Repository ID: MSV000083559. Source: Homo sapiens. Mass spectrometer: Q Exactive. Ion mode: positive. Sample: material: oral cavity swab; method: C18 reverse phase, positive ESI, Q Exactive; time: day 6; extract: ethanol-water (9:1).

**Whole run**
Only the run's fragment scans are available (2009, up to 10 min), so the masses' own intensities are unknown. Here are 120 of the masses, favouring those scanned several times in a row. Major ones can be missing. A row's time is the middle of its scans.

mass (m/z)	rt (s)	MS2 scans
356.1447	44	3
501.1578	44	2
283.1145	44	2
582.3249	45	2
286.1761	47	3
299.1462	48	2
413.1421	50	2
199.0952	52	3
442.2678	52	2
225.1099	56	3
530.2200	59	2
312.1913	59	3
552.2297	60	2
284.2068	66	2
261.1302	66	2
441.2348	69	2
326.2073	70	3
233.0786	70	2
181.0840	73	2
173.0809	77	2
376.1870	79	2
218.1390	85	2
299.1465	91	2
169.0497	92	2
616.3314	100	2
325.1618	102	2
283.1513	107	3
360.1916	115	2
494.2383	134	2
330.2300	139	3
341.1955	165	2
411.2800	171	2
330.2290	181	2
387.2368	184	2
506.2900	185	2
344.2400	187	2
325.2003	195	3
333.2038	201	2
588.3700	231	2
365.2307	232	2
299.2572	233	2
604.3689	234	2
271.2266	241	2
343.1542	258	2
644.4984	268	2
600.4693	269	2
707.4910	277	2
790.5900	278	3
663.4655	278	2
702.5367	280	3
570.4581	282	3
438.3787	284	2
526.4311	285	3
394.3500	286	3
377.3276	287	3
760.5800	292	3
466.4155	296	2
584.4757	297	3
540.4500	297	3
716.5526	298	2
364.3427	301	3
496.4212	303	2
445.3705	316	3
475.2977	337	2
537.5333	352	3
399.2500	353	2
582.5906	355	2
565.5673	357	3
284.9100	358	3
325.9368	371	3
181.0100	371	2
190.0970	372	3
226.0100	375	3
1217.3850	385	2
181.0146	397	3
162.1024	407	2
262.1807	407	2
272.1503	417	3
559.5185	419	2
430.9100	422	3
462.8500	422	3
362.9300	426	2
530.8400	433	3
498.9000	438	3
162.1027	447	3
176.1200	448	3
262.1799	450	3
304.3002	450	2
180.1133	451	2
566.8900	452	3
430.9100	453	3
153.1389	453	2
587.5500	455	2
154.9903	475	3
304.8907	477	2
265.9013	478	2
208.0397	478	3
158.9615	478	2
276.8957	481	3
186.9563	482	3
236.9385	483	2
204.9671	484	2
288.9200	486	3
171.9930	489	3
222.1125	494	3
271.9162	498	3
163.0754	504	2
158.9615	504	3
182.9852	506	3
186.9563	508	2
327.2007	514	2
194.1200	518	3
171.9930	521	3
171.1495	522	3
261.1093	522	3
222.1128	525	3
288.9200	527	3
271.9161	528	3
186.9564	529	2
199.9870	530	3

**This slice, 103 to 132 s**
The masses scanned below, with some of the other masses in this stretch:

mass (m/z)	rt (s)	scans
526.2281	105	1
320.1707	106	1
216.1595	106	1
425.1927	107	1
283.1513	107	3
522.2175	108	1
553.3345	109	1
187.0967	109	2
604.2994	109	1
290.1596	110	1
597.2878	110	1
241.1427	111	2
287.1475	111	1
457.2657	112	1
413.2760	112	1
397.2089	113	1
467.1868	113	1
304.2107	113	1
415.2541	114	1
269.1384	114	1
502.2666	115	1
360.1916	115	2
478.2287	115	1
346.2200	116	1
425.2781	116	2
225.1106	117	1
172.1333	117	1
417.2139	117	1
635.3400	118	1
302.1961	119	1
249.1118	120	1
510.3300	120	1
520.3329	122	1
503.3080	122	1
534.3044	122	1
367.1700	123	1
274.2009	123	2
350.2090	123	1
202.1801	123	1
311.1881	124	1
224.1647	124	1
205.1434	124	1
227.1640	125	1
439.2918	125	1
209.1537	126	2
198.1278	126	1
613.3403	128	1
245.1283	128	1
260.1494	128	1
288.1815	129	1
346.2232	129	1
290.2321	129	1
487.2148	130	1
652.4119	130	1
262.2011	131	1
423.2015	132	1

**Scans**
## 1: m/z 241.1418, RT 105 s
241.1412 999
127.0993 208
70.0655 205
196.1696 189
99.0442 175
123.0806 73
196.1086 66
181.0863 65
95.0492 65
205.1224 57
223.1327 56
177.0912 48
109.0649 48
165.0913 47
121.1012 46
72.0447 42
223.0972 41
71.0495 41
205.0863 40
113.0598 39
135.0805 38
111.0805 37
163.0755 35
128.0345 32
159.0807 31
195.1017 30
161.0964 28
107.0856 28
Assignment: Small ions: 121.1012 C9H13+, 107.0856 C8H11+, 71.0495 C4H7O+, 70.0655 C4H8N+. Possible markers: 70.0655 (proline immonium). No formula scored well. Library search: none.

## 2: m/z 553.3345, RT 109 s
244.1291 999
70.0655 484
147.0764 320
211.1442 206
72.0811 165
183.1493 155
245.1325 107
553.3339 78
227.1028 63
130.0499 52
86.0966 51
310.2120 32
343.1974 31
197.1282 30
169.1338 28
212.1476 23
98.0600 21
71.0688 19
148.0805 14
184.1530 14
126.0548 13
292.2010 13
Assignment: [M+H]+ of C26H44N6O7; a weak lead is CC(C)CC(N)C(=O)N1CCCC1C(=O)NC(C(=O)N1CCCC1C(=O)NC(CCC(N)=O)C(=O)O)C(C)C or something close to it.
Annotated peaks: 70.0655 = C4H8N+ | 72.0811 = C4H10N+ | 86.0966 = C5H12N+ | 130.0499 = C5H8NO3+ | 147.0764 = C5H11N2O3+ | 183.1493 = C10H19N2O+ | 211.1442 = C11H19N2O2+ | 244.1291 = C10H18N3O4+ | 553.3339 = C26H45N6O7+ precursor

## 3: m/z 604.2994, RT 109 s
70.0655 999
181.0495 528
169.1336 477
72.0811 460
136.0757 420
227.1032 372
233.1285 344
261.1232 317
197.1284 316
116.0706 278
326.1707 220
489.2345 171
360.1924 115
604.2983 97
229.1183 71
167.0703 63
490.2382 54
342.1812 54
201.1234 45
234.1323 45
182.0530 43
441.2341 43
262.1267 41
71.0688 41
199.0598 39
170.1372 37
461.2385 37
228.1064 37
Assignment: Likely beta-casochemotide-1, CC(C)C(NC(=O)C1CCCN1C(=O)C(N)Cc1ccc(O)cc1)C(=O)NC(CCC(=O)O)C(=O)N1CCCC1C(=O)O or a close isomer (C29H41N5O9, [M+H]+). Class: Polypeptides.
Annotated peaks: 70.0655 = C4H8N+ | 72.0811 = C4H10N+ | 116.0706 = C5H10NO2+ | 136.0757 = C8H10NO+ | 167.0703 = C9H11O3+ | 169.1336 = C9H17N2O+ | 181.0495 = C9H9O4+ | 197.1284 = C10H17N2O2+ | 201.1234 = C9H17N2O3+ | 227.1032 = C10H15N2O4+ | 229.1183 = C10H17N2O4+ | 233.1285 = C13H17N2O2+ | 261.1232 = C14H17N2O3+ | 326.1707 = C15H24N3O5+ | 342.1812 = C19H24N3O3+ | 360.1924 = C19H26N3O4+ | 441.2341 = C20H33N4O7+ | 489.2345 = C24H33N4O7+ | 604.2983 = C29H42N5O9+ precursor

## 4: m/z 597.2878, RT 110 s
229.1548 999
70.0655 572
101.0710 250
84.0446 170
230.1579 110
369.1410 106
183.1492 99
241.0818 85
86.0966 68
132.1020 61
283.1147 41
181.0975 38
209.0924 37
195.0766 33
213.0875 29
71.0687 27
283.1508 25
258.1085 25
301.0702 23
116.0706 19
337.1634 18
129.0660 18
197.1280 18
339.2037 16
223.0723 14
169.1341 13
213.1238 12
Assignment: Likely formula C26H40N6O10 ([M+H]+, ion C26H41N6O10+).
Annotated peaks: 70.0655 = C4H8N+ | 84.0446 = C4H6NO+ | 86.0966 = C5H12N+ | 101.0710 = C4H9N2O+ | 132.1020 = C6H14NO2+ | 183.1492 = C10H19N2O+ | 229.1548 = C11H21N2O3+ | 369.1410 = C15H21N4O7+

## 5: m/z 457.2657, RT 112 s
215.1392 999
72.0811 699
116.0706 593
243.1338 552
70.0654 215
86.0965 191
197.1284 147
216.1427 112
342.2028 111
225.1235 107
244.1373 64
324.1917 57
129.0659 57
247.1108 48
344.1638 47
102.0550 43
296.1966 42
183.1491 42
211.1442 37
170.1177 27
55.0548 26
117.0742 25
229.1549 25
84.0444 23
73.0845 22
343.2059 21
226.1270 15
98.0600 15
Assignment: Likely formula C21H36N4O7 ([M+H]+, ion C21H37N4O7+). Class: Carboxylic acids and derivatives.
Annotated peaks: 70.0654 = C4H8N+ | 72.0811 = C4H10N+ | 86.0965 = C5H12N+ | 102.0550 = C4H8NO2+ | 116.0706 = C5H10NO2+ | 129.0659 = C5H9N2O2+ | 183.1491 = C10H19N2O+ | 197.1284 = C10H17N2O2+ | 215.1392 = C10H19N2O3+ | 225.1235 = C11H17N2O3+ | 243.1338 = C11H19N2O4+ | 247.1108 = C18H15O+ | 296.1966 = C15H26N3O3+ | 324.1917 = C16H26N3O4+ | 342.2028 = C16H28N3O5+
Structure candidates for C21H36N4O7 [M+H]+, most likely first: CCC(C)C(NC(=O)C(N)CCC(=O)O)C(=O)NC(C(=O)N1CCCC1C(=O)O)C(C)C (in silico) 0.08 | CC(C)CC(NC(=O)C(N)CCC(=O)O)C(=O)NC(C(=O)N1CCCC1C(=O)O)C(C)C (in silico) 0.06 | not listed 0.86

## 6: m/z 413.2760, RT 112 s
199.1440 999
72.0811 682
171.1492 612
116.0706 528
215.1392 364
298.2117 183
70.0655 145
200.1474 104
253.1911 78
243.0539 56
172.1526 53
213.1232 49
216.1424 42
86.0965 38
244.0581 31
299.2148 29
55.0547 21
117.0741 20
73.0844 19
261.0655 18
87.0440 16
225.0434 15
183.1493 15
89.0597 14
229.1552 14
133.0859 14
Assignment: Likely formula C20H36N4O5 ([M+H]+, ion C20H37N4O5+). Class: Polypeptides.
Annotated peaks: 70.0655 = C4H8N+ | 72.0811 = C4H10N+ | 116.0706 = C5H10NO2+ | 171.1492 = C9H19N2O+ | 199.1440 = C10H19N2O2+ | 213.1232 = C10H17N2O3+ | 215.1392 = C10H19N2O3+ | 253.1911 = C14H25N2O2+ | 298.2117 = C15H28N3O3+
Structure candidates for C20H36N4O5 [M+H]+, most likely first: CC(C)C(N)C(=O)NC(C(=O)NC(C(=O)N1CCCC1C(=O)O)C(C)C)C(C)C (in silico) 0.19 | not listed 0.81

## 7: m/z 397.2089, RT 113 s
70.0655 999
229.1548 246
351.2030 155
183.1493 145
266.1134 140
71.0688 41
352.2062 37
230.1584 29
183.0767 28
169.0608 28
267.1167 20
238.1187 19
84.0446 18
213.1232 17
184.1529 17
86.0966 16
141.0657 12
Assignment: Likely formula C18H28N4O6 ([M+H]+, ion C18H29N4O6+). Class: Polypeptides.
Annotated peaks: 70.0655 = C4H8N+ | 183.1493 = C10H19N2O+ | 229.1548 = C11H21N2O3+ | 266.1134 = C12H16N3O4+ | 351.2030 = C17H27N4O4+
Structure candidates for C18H28N4O6 [M+H]+, most likely first: CCC(C)C(NC(=O)C1CCCN1C(=O)CNC(=O)C1CCC(=O)N1)C(=O)O (in silico) 0.11 | CC(C)CC(NC(=O)C1CCCN1C(=O)CNC(=O)C1CCC(=O)N1)C(=O)O (in silico) 0.03 | not listed 0.86

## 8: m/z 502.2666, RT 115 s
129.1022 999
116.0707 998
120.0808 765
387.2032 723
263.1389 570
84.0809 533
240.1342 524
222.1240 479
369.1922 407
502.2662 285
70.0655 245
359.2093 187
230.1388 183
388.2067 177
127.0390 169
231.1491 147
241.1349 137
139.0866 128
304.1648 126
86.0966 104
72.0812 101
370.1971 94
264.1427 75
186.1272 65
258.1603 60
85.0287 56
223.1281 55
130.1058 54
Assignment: Likely formula C25H35N5O6 ([M+H]+, ion C25H36N5O6+).
Annotated peaks: 70.0655 = C4H8N+ | 72.0812 = C4H10N+ | 84.0809 = C5H10N+ | 85.0287 = C4H5O2+ | 86.0966 = C5H12N+ | 116.0707 = C5H10NO2+ | 120.0808 = C8H10N+ | 127.0390 = C6H7O3+ | 129.1022 = C6H13N2O+ | 139.0866 = C7H11N2O+ | 186.1272 = C13H16N+ | 222.1240 = C11H16N3O2+ | 231.1491 = C14H19N2O+ | 240.1342 = C11H18N3O3+ | 258.1603 = C15H20N3O+ | 263.1389 = C14H19N2O3+ | 304.1648 = C16H22N3O3+ | 369.1922 = C20H25N4O3+ | 387.2032 = C20H27N4O4+ | 502.2662 = C25H36N5O6+ precursor
Structure candidates for C25H35N5O6 [M+H]+, most likely first: NCCCCC(NC(=O)C1CCC(=O)N1)C(=O)NC(Cc1ccccc1)C(=O)N1CCCC1C(=O)O (in silico) 0.20 | not listed 0.80

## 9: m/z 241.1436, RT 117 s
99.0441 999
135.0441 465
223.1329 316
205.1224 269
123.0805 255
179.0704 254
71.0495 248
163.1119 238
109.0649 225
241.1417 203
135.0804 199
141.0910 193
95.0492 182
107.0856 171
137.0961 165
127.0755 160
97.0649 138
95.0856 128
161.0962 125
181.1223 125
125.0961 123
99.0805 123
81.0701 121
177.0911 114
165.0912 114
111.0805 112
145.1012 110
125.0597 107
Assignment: The ion is C13H21O4+.
Annotated peaks: 71.0495 = C4H7O+ | 81.0701 = C6H9+ | 95.0492 = C6H7O+ | 95.0856 = C7H11+ | 97.0649 = C6H9O+ | 99.0441 = C5H7O2+ | 99.0805 = C6H11O+ | 107.0856 = C8H11+ | 109.0649 = C7H9O+ | 111.0805 = C7H11O+ | 123.0805 = C8H11O+ | 125.0597 = C7H9O2+ | 125.0961 = C8H13O+ | 127.0755 = C7H11O2+ | 135.0804 = C9H11O+ | 137.0961 = C9H13O+ | 141.0910 = C8H13O2+ | 145.1012 = C11H13+ | 161.0962 = C11H13O+ | 163.1119 = C11H15O+ | 165.0912 = C10H13O2+ | 177.0911 = C11H13O2+ | 179.0704 = C10H11O3+ | 181.1223 = C11H17O2+ | 205.1224 = C13H17O2+ | 223.1329 = C13H19O3+ | 241.1417 = C13H21O4+ precursor

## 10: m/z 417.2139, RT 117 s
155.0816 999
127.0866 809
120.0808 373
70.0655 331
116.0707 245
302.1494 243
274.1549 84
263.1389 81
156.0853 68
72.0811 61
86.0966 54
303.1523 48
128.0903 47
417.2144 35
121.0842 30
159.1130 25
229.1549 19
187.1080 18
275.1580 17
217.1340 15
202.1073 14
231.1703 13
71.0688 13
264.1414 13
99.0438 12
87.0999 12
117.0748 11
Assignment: Likely formula C21H28N4O5 ([M+H]+, ion C21H29N4O5+). Class: Polypeptides.
Annotated peaks: 70.0655 = C4H8N+ | 72.0811 = C4H10N+ | 86.0966 = C5H12N+ | 116.0707 = C5H10NO2+ | 120.0808 = C8H10N+ | 127.0866 = C6H11N2O+ | 155.0816 = C7H11N2O2+ | 263.1389 = C14H19N2O3+ | 274.1549 = C15H20N3O2+ | 302.1494 = C16H20N3O3+ | 417.2144 = C21H29N4O5+ precursor
Structure candidates for C21H28N4O5 [M+H]+, most likely first: NCC(=O)N1CCCC1C(=O)NC(Cc1ccccc1)C(=O)N1CCCC1C(=O)O (in silico) 0.21 | not listed 0.79

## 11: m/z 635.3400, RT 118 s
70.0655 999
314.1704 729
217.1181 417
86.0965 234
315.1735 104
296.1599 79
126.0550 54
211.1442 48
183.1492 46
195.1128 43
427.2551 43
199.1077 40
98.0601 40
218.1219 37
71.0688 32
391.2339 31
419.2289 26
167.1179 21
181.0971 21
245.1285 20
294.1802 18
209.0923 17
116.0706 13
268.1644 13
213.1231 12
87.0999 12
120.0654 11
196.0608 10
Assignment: Likely formula C30H46N6O9 ([M+H]+, ion C30H47N6O9+).
Annotated peaks: 70.0655 = C4H8N+ | 86.0965 = C5H12N+ | 126.0550 = C6H8NO2+ | 183.1492 = C10H19N2O+ | 195.1128 = C10H15N2O2+ | 211.1442 = C11H19N2O2+ | 217.1181 = C9H17N2O4+ | 296.1599 = C14H22N3O4+ | 314.1704 = C14H24N3O5+ | 427.2551 = C20H35N4O6+
Structure candidates for C30H46N6O9 [M+H]+, most likely first: CC(C)CC(NC(=O)C1CCCN1C(=O)C1CCC(=O)N1)C(=O)N1CCCC1C(=O)N1CCCC1C(=O)NC(C(=O)O)C(C)O (in silico) 0.12 | not listed 0.88

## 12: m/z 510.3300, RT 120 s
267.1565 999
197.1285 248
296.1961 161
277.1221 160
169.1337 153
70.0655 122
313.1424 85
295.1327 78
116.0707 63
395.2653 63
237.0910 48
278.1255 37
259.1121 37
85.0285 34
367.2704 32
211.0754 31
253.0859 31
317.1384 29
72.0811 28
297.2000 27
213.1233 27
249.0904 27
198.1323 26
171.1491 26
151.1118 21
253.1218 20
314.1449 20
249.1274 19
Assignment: Small ions: 116.0707 C5H10NO2+, 70.0655 C4H8N+. No formula scored well. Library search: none.

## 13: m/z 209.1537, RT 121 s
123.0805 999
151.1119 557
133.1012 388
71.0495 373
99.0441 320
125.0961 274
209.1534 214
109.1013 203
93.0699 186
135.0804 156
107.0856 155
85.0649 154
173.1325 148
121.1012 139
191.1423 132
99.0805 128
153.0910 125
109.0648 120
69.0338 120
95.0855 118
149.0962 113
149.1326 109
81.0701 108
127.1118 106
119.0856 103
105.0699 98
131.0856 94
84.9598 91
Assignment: The ion is C13H21O2+.
Annotated peaks: 69.0338 = C4H5O+ | 71.0495 = C4H7O+ | 81.0701 = C6H9+ | 85.0649 = C5H9O+ | 93.0699 = C7H9+ | 95.0855 = C7H11+ | 99.0441 = C5H7O2+ | 99.0805 = C6H11O+ | 105.0699 = C8H9+ | 107.0856 = C8H11+ | 109.0648 = C7H9O+ | 109.1013 = C8H13+ | 119.0856 = C9H11+ | 121.1012 = C9H13+ | 123.0805 = C8H11O+ | 125.0961 = C8H13O+ | 127.1118 = C8H15O+ | 131.0856 = C10H11+ | 133.1012 = C10H13+ | 135.0804 = C9H11O+ | 149.0962 = C10H13O+ | 149.1326 = C11H17+ | 151.1119 = C10H15O+ | 153.0910 = C9H13O2+ | 173.1325 = C13H17+ | 191.1423 = C13H19O+ | 209.1534 = C13H21O2+ precursor

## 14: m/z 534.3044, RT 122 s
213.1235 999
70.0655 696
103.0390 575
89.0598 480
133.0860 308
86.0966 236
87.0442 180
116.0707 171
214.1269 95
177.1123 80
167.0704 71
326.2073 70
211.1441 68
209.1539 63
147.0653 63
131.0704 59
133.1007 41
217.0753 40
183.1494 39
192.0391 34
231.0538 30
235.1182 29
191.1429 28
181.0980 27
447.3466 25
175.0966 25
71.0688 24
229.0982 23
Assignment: Small ions: 116.0707 C5H10NO2+, 103.0390 C4H7O3+, 89.0598 C4H9O2+, 87.0442 C4H7O2+, 86.0966 C5H12N+, 70.0655 C4H8N+. Possible markers: 89.0598 (polyethylene glycol unit), 70.0655 (proline immonium). No formula scored well. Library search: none.

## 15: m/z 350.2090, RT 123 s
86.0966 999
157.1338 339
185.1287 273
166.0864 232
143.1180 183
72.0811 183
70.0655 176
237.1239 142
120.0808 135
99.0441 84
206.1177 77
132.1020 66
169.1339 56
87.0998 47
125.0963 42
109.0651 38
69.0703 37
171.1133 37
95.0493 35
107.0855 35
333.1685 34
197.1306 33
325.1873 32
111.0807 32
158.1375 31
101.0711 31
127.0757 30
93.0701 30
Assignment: [M+H]+ of C18H27N3O4; a weak lead is Ile-Ala-Phe, CCC(C)C(N)C(=O)NC(C)C(=O)NC(Cc1ccccc1)C(=O)O or something close to it. Class: Polypeptides.
Annotated peaks: 70.0655 = C4H8N+ | 72.0811 = C4H10N+ | 86.0966 = C5H12N+ | 99.0441 = C5H7O2+ | 120.0808 = C8H10N+ | 125.0963 = C8H13O+ | 132.1020 = C6H14NO2+ | 143.1180 = C7H15N2O+ | 157.1338 = C8H17N2O+ | 166.0864 = C9H12NO2+ | 169.1339 = C9H17N2O+ | 185.1287 = C9H17N2O2+ | 206.1177 = C12H16NO2+ | 237.1239 = C12H17N2O3+

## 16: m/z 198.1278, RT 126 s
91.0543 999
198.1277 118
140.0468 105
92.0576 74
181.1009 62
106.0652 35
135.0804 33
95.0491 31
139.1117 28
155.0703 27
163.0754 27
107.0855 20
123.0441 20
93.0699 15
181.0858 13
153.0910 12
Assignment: The ion is C14H16N+. Class: Benzene and substituted derivatives.
Annotated peaks: 91.0543 = C7H7+ | 181.1009 = C14H13+ | 198.1277 = C14H16N+ precursor

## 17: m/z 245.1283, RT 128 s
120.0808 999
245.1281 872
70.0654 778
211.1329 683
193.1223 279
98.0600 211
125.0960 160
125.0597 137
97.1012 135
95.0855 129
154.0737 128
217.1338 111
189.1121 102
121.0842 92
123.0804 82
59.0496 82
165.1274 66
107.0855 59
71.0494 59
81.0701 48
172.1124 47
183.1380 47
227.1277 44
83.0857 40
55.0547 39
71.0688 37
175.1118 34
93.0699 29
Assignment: Likely formula C14H16N2O2 ([M+H]+, ion C14H17N2O2+).
Annotated peaks: 59.0496 = C3H7O+ | 70.0654 = C4H8N+ | 71.0494 = C4H7O+ | 81.0701 = C6H9+ | 95.0855 = C7H11+ | 97.1012 = C7H13+ | 98.0600 = C5H8NO+ | 107.0855 = C8H11+ | 120.0808 = C8H10N+ | 123.0804 = C8H11O+ | 125.0597 = C7H9O2+ | 125.0960 = C8H13O+ | 154.0737 = C7H10N2O2+• | 172.1124 = C12H14N+ | 217.1338 = C13H17N2O+ | 245.1281 = C14H17N2O2+ precursor
Structure candidates for C14H16N2O2 [M+H]+, most likely first: cyclo(L-Phe-D-Pro), O=C1NC(Cc2ccccc2)C(=O)N2CCCC12 0.25 | not listed 0.75

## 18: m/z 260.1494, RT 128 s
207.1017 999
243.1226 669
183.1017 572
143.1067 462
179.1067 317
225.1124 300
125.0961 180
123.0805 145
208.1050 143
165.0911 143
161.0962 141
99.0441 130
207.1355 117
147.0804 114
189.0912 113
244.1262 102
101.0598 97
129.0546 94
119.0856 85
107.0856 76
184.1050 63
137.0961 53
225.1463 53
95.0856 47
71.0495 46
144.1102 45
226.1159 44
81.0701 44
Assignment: Likely formula C12H18O5 ([M+NH4]+, ion C12H22NO5+).
Annotated peaks: 71.0495 = C4H7O+ | 81.0701 = C6H9+ | 95.0856 = C7H11+ | 99.0441 = C5H7O2+ | 101.0598 = C5H9O2+ | 107.0856 = C8H11+ | 119.0856 = C9H11+ | 123.0805 = C8H11O+ | 125.0961 = C8H13O+ | 129.0546 = C6H9O3+ | 137.0961 = C9H13O+ | 143.1067 = C8H15O2+ | 147.0804 = C10H11O+ | 161.0962 = C11H13O+ | 165.0911 = C10H13O2+ | 179.1067 = C11H15O2+ | 183.1017 = C10H15O3+ | 189.0912 = C12H13O2+ | 207.1017 = C12H15O3+ | 225.1124 = C12H17O4+ | 243.1226 = C12H19O5+

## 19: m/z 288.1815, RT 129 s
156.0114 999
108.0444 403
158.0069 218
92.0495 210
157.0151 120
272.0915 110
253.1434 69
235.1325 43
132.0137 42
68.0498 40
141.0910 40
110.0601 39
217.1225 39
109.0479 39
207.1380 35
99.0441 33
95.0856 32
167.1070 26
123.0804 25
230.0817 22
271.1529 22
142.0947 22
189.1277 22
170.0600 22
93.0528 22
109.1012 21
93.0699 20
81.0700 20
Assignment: Best ion formula, uncertain: C14H26NO5+. A better scan would help confirm this. Much of the strong signal is not assigned to this ion.

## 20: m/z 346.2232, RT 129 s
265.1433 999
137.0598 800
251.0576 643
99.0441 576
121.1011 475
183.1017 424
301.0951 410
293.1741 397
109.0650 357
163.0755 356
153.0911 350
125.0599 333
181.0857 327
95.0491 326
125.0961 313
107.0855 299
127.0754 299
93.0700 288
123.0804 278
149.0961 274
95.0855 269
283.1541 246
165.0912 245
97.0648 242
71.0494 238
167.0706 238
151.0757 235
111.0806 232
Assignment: The ion is C17H32NO6+.
Annotated peaks: 71.0494 = C4H7O+ | 93.0700 = C7H9+ | 95.0491 = C6H7O+ | 95.0855 = C7H11+ | 97.0648 = C6H9O+ | 99.0441 = C5H7O2+ | 107.0855 = C8H11+ | 109.0650 = C7H9O+ | 111.0806 = C7H11O+ | 121.1011 = C9H13+ | 123.0804 = C8H11O+ | 125.0599 = C7H9O2+ | 125.0961 = C8H13O+ | 127.0754 = C7H11O2+ | 137.0598 = C8H9O2+ | 149.0961 = C10H13O+ | 151.0757 = C9H11O2+ | 153.0911 = C9H13O2+ | 163.0755 = C10H11O2+ | 165.0912 = C10H13O2+ | 167.0706 = C9H11O3+ | 181.0857 = C10H13O3+ | 183.1017 = C10H15O3+ | 265.1433 = C15H21O4+ | 283.1541 = C15H23O5+ | 293.1741 = C17H25O4+

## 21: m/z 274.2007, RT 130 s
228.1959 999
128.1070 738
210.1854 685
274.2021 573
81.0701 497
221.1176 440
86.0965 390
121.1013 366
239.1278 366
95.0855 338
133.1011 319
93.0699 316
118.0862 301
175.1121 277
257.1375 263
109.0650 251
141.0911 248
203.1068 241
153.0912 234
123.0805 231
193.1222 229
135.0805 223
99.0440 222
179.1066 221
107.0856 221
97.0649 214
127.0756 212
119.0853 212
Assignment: Best ion formula, uncertain: C14H28NO4+.
Annotated peaks: 81.0701 = C6H9+ | 86.0965 = C5H12N+ | 93.0699 = C7H9+ | 95.0855 = C7H11+ | 97.0649 = C6H9O+ | 99.0440 = C5H7O2+ | 107.0856 = C8H11+ | 109.0650 = C7H9O+ | 118.0862 = C5H12NO2+ | 119.0853 = C9H11+ | 121.1013 = C9H13+ | 123.0805 = C8H11O+ | 127.0756 = C7H11O2+ | 128.1070 = C7H14NO+ | 133.1011 = C10H13+ | 135.0805 = C9H11O+ | 141.0911 = C8H13O2+ | 175.1121 = C12H15O+ | 179.1066 = C11H15O2+ | 193.1222 = C12H17O2+ | 210.1854 = C13H24NO+ | 228.1959 = C13H26NO2+ | 274.2021 = C14H28NO4+ precursor

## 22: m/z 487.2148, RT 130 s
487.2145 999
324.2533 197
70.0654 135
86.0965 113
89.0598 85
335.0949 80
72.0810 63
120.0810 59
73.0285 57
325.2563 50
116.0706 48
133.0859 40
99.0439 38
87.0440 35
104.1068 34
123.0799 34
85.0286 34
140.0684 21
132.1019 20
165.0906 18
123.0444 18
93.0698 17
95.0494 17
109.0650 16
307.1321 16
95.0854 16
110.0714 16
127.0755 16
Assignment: Small ions: 123.0444 C7H7O2+, 120.0810 C8H10N+, 116.0706 C5H10NO2+, 104.1068 C5H14NO+, 95.0854 C7H11+, 93.0698 C7H9+, 89.0598 C4H9O2+, 87.0440 C4H7O2+, 86.0965 C5H12N+, 85.0286 C4H5O2+, 73.0285 C3H5O2+, 72.0810 C4H10N+, 70.0654 C4H8N+. Possible markers: 120.0810 (phenylalanine immonium), 104.1068 (choline), 89.0598 (polyethylene glycol unit). No formula scored well. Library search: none.

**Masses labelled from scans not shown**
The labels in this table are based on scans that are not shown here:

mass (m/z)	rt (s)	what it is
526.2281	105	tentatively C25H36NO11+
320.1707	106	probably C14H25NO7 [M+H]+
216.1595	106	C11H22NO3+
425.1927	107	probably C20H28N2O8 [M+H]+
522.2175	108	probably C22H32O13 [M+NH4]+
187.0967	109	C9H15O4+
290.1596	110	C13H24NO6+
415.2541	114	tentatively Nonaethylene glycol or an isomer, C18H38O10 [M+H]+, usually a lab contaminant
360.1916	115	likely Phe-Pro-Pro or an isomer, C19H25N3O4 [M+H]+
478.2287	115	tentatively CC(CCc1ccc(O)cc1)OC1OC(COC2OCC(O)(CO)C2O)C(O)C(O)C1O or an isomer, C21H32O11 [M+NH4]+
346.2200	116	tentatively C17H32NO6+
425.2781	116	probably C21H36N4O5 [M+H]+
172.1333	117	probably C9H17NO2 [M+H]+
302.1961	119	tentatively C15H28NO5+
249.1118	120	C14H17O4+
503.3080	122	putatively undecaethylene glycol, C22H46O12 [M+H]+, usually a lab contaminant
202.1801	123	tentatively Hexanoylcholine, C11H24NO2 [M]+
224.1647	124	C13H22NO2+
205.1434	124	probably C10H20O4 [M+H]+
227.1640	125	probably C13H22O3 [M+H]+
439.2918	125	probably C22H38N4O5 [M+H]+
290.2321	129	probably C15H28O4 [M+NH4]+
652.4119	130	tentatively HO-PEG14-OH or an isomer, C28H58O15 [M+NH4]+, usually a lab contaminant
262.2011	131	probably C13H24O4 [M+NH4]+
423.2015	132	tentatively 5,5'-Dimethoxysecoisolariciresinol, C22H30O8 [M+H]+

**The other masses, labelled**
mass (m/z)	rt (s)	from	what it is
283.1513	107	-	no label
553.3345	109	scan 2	tentatively CC(C)CC(N)C(=O)N1CCCC1C(=O)NC(C(=O)N1CCCC1C(=O)NC(CCC(N)=O)C(=O)O)C(C)C or an isomer, C26H44N6O7 [M+H]+
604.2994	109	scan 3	likely beta-casochemotide-1 or an isomer, C29H41N5O9 [M+H]+
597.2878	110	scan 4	probably C26H40N6O10 [M+H]+
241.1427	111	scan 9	C13H21O4+
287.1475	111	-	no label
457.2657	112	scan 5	probably C21H36N4O7 [M+H]+
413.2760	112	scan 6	probably C20H36N4O5 [M+H]+
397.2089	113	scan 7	probably C18H28N4O6 [M+H]+
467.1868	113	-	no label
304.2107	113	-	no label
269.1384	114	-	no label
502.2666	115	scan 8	probably C25H35N5O6 [M+H]+
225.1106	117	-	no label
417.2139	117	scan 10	probably C21H28N4O5 [M+H]+
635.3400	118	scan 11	probably C30H46N6O9 [M+H]+
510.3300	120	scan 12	no label
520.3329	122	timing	probably [M+NH4]+ of the molecule that gives 503.3080 (putatively undecaethylene glycol), usually a lab contaminant
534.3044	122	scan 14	no label
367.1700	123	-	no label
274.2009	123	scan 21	tentatively C14H28NO4+
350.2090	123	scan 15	tentatively Ile-Ala-Phe or an isomer, C18H27N3O4 [M+H]+
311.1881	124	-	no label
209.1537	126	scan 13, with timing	probably [M+H-H2O]+ of the molecule that gives 227.1640 (C13H22O3)
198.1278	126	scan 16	C14H16N+
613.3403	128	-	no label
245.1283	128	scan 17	probably C14H16N2O2 [M+H]+
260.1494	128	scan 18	probably C12H18O5 [M+NH4]+
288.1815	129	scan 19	tentatively C14H26NO5+ (the spectrum may be mixed)
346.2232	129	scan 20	C17H32NO6+
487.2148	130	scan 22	no label

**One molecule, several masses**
- At 122 s, 2 masses probably come from one molecule, putatively undecaethylene glycol (C22H46O12), usually a lab contaminant: 503.3080 [M+H]+ and 520.3329 [M+NH4]+.
- At 125 s, 2 masses probably come from one molecule, C13H22O3: 227.1640 [M+H]+ and 209.1537 [M+H-H2O]+.